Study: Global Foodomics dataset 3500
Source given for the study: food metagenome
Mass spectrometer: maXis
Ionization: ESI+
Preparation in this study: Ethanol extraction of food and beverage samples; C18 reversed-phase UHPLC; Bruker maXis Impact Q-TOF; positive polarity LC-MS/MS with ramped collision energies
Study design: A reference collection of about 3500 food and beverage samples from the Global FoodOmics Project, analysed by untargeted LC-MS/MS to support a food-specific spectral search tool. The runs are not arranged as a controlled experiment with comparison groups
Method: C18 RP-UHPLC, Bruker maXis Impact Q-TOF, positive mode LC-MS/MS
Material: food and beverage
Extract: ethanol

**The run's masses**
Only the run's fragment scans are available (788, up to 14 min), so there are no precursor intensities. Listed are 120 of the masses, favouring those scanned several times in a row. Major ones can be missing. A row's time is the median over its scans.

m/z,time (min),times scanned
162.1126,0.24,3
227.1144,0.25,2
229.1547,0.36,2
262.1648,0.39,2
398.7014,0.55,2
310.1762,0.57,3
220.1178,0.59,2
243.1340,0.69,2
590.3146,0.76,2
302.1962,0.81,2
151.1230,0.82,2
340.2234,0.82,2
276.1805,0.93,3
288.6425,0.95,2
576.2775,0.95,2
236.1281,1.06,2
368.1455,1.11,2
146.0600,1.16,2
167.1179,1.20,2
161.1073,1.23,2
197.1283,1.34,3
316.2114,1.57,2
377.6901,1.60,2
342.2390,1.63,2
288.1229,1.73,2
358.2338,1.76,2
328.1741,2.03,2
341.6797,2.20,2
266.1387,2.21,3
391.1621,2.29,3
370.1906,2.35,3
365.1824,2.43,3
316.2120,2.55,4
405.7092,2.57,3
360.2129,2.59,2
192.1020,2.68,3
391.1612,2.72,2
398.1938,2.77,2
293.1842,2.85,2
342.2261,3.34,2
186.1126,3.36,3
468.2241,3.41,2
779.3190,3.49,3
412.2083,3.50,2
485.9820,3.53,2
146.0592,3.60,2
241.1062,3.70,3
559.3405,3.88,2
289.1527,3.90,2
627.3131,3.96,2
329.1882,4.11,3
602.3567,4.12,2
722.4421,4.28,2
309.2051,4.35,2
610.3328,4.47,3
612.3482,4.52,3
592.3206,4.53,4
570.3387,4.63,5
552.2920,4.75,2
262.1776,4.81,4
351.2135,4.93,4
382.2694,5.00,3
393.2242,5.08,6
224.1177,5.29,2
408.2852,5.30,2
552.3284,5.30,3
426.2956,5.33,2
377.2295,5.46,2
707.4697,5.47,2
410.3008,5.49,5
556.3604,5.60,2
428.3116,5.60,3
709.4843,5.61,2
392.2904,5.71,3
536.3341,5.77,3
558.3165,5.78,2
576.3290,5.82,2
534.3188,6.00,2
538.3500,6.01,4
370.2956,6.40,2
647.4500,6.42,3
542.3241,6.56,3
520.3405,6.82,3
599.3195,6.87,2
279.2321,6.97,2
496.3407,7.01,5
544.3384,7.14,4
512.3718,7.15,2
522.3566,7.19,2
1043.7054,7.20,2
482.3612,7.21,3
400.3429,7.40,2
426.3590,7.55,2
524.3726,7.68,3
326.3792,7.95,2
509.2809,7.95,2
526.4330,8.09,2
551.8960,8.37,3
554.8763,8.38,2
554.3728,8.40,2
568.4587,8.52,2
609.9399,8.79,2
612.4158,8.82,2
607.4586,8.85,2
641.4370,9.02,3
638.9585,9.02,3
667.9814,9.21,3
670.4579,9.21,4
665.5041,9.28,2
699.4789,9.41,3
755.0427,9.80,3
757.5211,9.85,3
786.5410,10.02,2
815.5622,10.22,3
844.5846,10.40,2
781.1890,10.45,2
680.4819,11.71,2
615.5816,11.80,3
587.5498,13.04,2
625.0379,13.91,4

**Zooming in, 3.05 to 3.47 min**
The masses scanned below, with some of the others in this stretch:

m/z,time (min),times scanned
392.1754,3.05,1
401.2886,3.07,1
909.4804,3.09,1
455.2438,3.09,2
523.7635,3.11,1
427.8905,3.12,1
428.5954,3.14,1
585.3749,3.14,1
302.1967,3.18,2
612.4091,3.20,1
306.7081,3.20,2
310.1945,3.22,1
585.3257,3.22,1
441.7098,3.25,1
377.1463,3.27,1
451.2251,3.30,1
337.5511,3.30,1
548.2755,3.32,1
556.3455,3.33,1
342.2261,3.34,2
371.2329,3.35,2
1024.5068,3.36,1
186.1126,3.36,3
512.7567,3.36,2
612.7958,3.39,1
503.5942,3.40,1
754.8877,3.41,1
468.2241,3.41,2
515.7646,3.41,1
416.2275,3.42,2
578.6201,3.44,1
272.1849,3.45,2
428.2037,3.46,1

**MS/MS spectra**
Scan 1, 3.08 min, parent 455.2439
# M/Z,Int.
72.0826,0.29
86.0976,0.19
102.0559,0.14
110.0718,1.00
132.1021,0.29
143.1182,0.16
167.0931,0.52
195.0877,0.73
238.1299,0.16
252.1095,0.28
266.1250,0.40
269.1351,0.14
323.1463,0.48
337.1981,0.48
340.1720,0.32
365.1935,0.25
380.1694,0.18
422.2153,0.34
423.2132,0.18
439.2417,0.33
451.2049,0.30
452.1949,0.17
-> By mass alone: 102.0559 C4H8NO2+, 86.0976 C5H12N+.

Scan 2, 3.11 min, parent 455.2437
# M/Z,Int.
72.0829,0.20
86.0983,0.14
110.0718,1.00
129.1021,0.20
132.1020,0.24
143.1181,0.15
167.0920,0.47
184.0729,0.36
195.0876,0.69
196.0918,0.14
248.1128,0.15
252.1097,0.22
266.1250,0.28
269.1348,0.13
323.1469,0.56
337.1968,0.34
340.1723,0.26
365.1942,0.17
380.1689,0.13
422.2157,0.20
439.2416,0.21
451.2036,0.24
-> No annotation.

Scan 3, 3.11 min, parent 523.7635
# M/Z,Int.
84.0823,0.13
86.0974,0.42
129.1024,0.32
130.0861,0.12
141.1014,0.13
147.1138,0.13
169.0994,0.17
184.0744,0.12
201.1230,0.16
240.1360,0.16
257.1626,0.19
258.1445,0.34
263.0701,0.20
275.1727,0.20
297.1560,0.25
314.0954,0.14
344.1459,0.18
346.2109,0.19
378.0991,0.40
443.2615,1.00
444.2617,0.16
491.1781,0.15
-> By mass alone: 86.0974 C5H12N+.

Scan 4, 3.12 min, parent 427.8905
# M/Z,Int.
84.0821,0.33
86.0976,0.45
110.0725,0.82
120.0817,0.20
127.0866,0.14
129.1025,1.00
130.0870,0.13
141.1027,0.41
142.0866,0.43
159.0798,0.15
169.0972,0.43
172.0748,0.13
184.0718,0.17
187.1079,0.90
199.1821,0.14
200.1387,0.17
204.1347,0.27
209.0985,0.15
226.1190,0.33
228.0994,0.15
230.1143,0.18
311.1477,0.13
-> By mass alone: 130.0870 C6H12NO2+, 120.0817 C8H10N+, 86.0976 C5H12N+.

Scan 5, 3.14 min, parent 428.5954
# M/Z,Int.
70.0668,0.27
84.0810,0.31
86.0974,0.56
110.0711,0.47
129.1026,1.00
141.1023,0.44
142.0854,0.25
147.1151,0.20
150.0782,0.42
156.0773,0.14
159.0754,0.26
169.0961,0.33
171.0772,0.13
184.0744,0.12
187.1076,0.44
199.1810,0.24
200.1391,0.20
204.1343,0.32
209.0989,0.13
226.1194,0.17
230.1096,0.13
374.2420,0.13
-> By mass alone: 110.0711 C5H8N3+, 86.0974 C5H12N+, 84.0810 C5H10N+.

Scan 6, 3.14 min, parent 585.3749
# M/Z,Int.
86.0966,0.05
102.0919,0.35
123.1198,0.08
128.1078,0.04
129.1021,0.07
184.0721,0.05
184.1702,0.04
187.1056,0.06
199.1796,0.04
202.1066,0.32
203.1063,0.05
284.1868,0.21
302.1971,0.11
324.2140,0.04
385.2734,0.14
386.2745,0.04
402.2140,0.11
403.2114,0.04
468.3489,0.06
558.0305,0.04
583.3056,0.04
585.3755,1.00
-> Best ion formula, uncertain: C30H53N2O9+. (p = 0.74).
Peaks: 86.0966: C5H12N+; 102.0919: C5H12NO+; 128.1078: C7H14NO+; 129.1021: C6H13N2O+; 184.1702: C11H22NO+; 203.1063: C13H15O2+; 284.1868: C15H26NO4+; 302.1971: C15H28NO5+; 402.2140: C19H32NO8+ (C11H21NO lost); 585.3755: C30H53N2O9+ precursor

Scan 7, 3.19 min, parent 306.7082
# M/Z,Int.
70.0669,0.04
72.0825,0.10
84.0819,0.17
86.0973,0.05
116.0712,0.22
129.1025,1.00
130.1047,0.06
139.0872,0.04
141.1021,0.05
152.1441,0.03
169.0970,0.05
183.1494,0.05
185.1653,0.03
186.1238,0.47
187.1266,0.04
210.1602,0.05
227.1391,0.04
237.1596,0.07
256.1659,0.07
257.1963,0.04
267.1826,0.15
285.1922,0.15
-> By mass alone: 84.0819 C5H10N+.

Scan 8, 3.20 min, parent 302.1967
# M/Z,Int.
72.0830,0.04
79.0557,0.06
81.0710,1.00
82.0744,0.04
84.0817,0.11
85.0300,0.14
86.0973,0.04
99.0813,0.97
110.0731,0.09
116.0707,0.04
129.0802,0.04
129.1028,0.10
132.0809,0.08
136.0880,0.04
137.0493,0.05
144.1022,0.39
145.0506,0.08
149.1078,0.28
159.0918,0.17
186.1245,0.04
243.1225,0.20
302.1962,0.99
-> Best ion formula, uncertain: C15H28NO5+. (p = 0.87).
Peaks: 81.0710: C6H9+; 84.0817: C5H10N+; 86.0973: C5H12N+; 99.0813: C6H11O+; 116.0707: C5H10NO2+ (C10H18O3 lost); 132.0809: C9H10N+; 144.1022: C7H14NO2+ (C8H14O3 lost); 145.0506: C6H9O4+ (C9H19NO lost); 243.1225: C12H19O5+ (C3H9N lost); 302.1962: C15H28NO5+ precursor

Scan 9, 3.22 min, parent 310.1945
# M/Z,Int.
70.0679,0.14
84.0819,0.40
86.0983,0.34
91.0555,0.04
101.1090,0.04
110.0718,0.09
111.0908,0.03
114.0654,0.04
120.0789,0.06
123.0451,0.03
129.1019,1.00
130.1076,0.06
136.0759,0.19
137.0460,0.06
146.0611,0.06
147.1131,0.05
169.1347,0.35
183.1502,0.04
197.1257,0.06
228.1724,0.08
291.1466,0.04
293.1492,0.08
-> By mass alone: 169.1347 C9H17N2O+, 84.0819 C5H10N+. Tentative formulas, best first: C16H28N3OS+, score 0.11.

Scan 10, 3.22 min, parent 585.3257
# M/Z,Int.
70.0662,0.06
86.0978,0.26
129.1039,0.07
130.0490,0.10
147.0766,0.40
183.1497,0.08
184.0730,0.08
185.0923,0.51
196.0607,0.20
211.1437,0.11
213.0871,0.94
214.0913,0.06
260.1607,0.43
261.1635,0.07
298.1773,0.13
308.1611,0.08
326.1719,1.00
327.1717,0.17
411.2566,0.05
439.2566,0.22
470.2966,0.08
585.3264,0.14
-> Ion C26H45N6O9+, likely [M+H]+ of C26H44N6O9; structure open. (p = 0.99).
Peaks: 70.0662: C4H8N+; 147.0766: C5H11N2O3+; 183.1497: C10H19N2O+; 185.0923: C8H13N2O3+; 196.0607: C9H10NO4+; 213.0871: C9H13N2O4+; 260.1607: C11H22N3O4+; 298.1773: C14H24N3O4+; 308.1611: C15H22N3O4+; 326.1719: C15H24N3O5+; 411.2566: C15H35N6O7+ (C11H10O2 lost); 439.2566: C21H35N4O6+ (C5H10N2O3 lost); 585.3264: C26H45N6O9+ precursor

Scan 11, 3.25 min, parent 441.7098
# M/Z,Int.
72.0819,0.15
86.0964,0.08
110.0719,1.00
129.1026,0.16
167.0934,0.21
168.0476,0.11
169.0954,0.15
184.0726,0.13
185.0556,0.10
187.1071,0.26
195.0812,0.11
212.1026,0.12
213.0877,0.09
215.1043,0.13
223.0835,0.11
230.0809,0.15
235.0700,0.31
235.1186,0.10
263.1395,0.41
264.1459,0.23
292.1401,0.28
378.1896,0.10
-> By mass alone: 86.0964 C5H12N+, 72.0819 C4H10N+.

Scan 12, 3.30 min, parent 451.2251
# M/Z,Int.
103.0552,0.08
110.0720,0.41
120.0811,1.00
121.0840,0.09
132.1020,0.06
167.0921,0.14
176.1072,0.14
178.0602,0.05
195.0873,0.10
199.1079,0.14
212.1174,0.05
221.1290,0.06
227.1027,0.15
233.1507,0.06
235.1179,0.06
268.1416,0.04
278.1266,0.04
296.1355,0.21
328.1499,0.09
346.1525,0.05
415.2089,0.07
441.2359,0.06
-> By mass alone: 120.0811 C8H10N+, 103.0552 C8H7+.

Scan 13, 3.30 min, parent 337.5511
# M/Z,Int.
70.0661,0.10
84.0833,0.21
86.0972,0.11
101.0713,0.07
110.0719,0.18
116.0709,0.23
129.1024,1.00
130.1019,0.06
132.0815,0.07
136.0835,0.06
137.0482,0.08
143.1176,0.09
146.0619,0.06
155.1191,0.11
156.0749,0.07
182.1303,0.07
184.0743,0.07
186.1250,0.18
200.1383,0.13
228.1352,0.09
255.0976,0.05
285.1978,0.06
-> By mass alone: 132.0815 C9H10N+, 116.0709 C5H10NO2+, 101.0713 C4H9N2O+, 86.0972 C5H12N+, 70.0661 C4H8N+.

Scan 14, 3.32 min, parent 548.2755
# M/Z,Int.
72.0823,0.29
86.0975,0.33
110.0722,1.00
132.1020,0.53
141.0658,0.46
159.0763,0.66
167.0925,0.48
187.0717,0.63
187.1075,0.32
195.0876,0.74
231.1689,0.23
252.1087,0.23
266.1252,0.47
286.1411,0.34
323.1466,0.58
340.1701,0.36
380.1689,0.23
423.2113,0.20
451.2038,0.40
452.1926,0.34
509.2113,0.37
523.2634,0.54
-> By mass alone: 159.0763 C6H11N2O3+, 141.0658 C6H9N2O2+, 86.0975 C5H12N+.

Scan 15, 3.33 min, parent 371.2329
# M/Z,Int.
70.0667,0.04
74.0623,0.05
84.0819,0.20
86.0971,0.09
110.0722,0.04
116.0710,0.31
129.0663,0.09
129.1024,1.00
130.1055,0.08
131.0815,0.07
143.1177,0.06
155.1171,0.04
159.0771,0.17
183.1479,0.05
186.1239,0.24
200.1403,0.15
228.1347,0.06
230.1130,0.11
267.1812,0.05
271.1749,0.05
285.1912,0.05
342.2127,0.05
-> Tentative formulas, best first: C22H31N2O3+, score 0.50. Top candidate: [M+H]+ of C22H30N2O3. Under C22H31N2O3+: peaks explained: 159.0771 C6H11N2O3+, 143.1177 C7H15N2O+, 131.0815 C5H11N2O2+, 129.1024 C6H13N2O+, 129.0663 C5H9N2O2+, 116.0710 C5H10NO2+, 86.0971 C5H12N+, 84.0819 C5H10N+.

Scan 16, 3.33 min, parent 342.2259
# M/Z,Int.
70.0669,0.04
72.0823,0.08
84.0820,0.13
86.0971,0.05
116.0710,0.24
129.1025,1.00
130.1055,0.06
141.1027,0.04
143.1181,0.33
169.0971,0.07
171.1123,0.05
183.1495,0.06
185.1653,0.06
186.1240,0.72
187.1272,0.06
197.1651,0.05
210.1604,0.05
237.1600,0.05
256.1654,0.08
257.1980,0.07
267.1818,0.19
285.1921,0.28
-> By mass alone: 116.0710 C5H10NO2+, 84.0820 C5H10N+.

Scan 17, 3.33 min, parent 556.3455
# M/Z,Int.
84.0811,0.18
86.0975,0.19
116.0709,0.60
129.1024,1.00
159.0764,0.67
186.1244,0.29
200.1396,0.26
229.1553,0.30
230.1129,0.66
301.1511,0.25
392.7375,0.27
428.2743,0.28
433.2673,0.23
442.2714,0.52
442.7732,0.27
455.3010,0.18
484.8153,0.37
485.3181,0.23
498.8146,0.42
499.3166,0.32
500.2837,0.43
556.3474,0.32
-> Mass differences fit C4H8 to 500.2837. By mass alone: 159.0764 C6H11N2O3+, 116.0709 C5H10NO2+, 86.0975 C5H12N+, 84.0811 C5H10N+.

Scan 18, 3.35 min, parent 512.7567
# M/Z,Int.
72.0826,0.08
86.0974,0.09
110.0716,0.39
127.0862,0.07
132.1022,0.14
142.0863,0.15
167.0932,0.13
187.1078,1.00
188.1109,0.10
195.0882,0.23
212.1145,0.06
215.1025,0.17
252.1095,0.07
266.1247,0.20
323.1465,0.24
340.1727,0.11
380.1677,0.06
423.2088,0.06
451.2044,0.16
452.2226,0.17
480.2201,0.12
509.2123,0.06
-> By mass alone: 86.0974 C5H12N+.

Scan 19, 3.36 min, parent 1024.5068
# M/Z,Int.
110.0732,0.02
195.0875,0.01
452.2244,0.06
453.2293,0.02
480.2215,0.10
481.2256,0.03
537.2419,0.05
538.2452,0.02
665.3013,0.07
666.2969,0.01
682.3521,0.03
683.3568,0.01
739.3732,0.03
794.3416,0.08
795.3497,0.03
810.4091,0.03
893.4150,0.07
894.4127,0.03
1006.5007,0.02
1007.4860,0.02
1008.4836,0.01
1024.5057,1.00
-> Mass differences fit NH3 to 1007.4860, H2O to 1006.5007.

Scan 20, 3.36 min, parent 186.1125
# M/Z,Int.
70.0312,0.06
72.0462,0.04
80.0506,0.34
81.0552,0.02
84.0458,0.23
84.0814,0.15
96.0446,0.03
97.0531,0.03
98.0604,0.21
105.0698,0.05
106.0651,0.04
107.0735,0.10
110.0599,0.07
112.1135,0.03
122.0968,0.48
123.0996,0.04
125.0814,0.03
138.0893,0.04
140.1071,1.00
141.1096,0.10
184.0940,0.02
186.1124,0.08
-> Composition C9H16NO3+; not identified further. (p = 1.00).
Peaks: 80.0506: C5H6N+ (C4H10O3 lost); 84.0814: C5H10N+ (C4H6O3 lost); 98.0604: C5H8NO+ (C4H8O2 lost); 105.0698: C8H9+; 106.0651: C7H8N+; 107.0735: C7H9N+•; 110.0599: C6H8NO+ (C3H8O2 lost); 122.0968: C8H12N+ (CH2O2 + H2O lost); 140.1071: C8H14NO+ (CH2O2 lost); 186.1124: C9H16NO3+ precursor

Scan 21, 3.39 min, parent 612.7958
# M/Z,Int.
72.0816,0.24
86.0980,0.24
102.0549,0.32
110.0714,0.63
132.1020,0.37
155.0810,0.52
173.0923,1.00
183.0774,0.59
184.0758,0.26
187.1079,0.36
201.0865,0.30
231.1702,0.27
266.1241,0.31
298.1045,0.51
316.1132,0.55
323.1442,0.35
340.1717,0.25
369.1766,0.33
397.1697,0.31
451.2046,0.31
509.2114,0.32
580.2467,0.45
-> By mass alone: 173.0923 C7H13N2O3+, 110.0714 C5H8N3+, 102.0549 C4H8NO2+, 72.0816 C4H10N+.

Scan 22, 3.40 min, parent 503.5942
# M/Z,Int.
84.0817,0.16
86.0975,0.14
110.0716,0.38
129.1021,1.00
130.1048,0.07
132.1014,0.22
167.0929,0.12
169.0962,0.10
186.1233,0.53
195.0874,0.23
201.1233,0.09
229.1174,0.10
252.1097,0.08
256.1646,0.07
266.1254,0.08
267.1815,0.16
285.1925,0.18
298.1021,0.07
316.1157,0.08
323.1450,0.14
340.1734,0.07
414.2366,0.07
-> By mass alone: 86.0975 C5H12N+, 84.0817 C5H10N+.

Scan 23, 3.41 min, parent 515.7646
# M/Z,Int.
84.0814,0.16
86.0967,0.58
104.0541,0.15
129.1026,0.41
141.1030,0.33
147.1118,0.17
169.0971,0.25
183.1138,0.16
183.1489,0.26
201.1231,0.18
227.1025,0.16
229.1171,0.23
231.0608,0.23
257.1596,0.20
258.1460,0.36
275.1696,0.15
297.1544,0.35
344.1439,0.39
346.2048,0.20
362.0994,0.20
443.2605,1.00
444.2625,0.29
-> By mass alone: 141.1030 C7H13N2O+, 86.0967 C5H12N+, 84.0814 C5H10N+.

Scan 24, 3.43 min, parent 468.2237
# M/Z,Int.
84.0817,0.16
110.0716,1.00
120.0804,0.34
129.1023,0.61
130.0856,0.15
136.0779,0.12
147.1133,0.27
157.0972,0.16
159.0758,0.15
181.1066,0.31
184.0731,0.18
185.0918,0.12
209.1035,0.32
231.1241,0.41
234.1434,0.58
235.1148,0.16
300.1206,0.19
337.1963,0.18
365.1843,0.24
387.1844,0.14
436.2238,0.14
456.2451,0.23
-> By mass alone: 147.1133 C6H15N2O2+, 120.0804 C8H10N+, 84.0817 C5H10N+.

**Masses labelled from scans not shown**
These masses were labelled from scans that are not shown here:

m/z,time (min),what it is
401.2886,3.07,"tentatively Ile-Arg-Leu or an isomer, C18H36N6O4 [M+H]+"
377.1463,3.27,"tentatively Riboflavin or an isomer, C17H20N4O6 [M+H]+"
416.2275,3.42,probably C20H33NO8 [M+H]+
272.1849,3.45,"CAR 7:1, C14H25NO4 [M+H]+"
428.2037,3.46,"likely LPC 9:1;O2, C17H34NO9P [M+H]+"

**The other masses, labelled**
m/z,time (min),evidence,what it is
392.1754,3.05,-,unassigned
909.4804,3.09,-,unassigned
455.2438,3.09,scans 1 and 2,unassigned
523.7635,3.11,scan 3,unassigned
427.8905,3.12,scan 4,unassigned
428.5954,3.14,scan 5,unassigned
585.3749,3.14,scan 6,tentatively C30H53N2O9+
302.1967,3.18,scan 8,tentatively C15H28NO5+
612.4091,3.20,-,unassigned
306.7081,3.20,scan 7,unassigned
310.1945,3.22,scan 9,unassigned
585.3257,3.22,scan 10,probably C26H44N6O9 [M+H]+
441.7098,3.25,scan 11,unassigned
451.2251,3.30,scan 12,unassigned
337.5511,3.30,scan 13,unassigned
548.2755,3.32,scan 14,unassigned
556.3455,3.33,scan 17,unassigned
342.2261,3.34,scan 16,unassigned
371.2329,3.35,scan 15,unassigned
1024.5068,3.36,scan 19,unassigned
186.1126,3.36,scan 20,C9H16NO3+
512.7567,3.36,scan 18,unassigned
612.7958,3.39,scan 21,unassigned
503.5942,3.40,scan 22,unassigned
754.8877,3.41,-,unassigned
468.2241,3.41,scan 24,unassigned
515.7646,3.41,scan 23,unassigned
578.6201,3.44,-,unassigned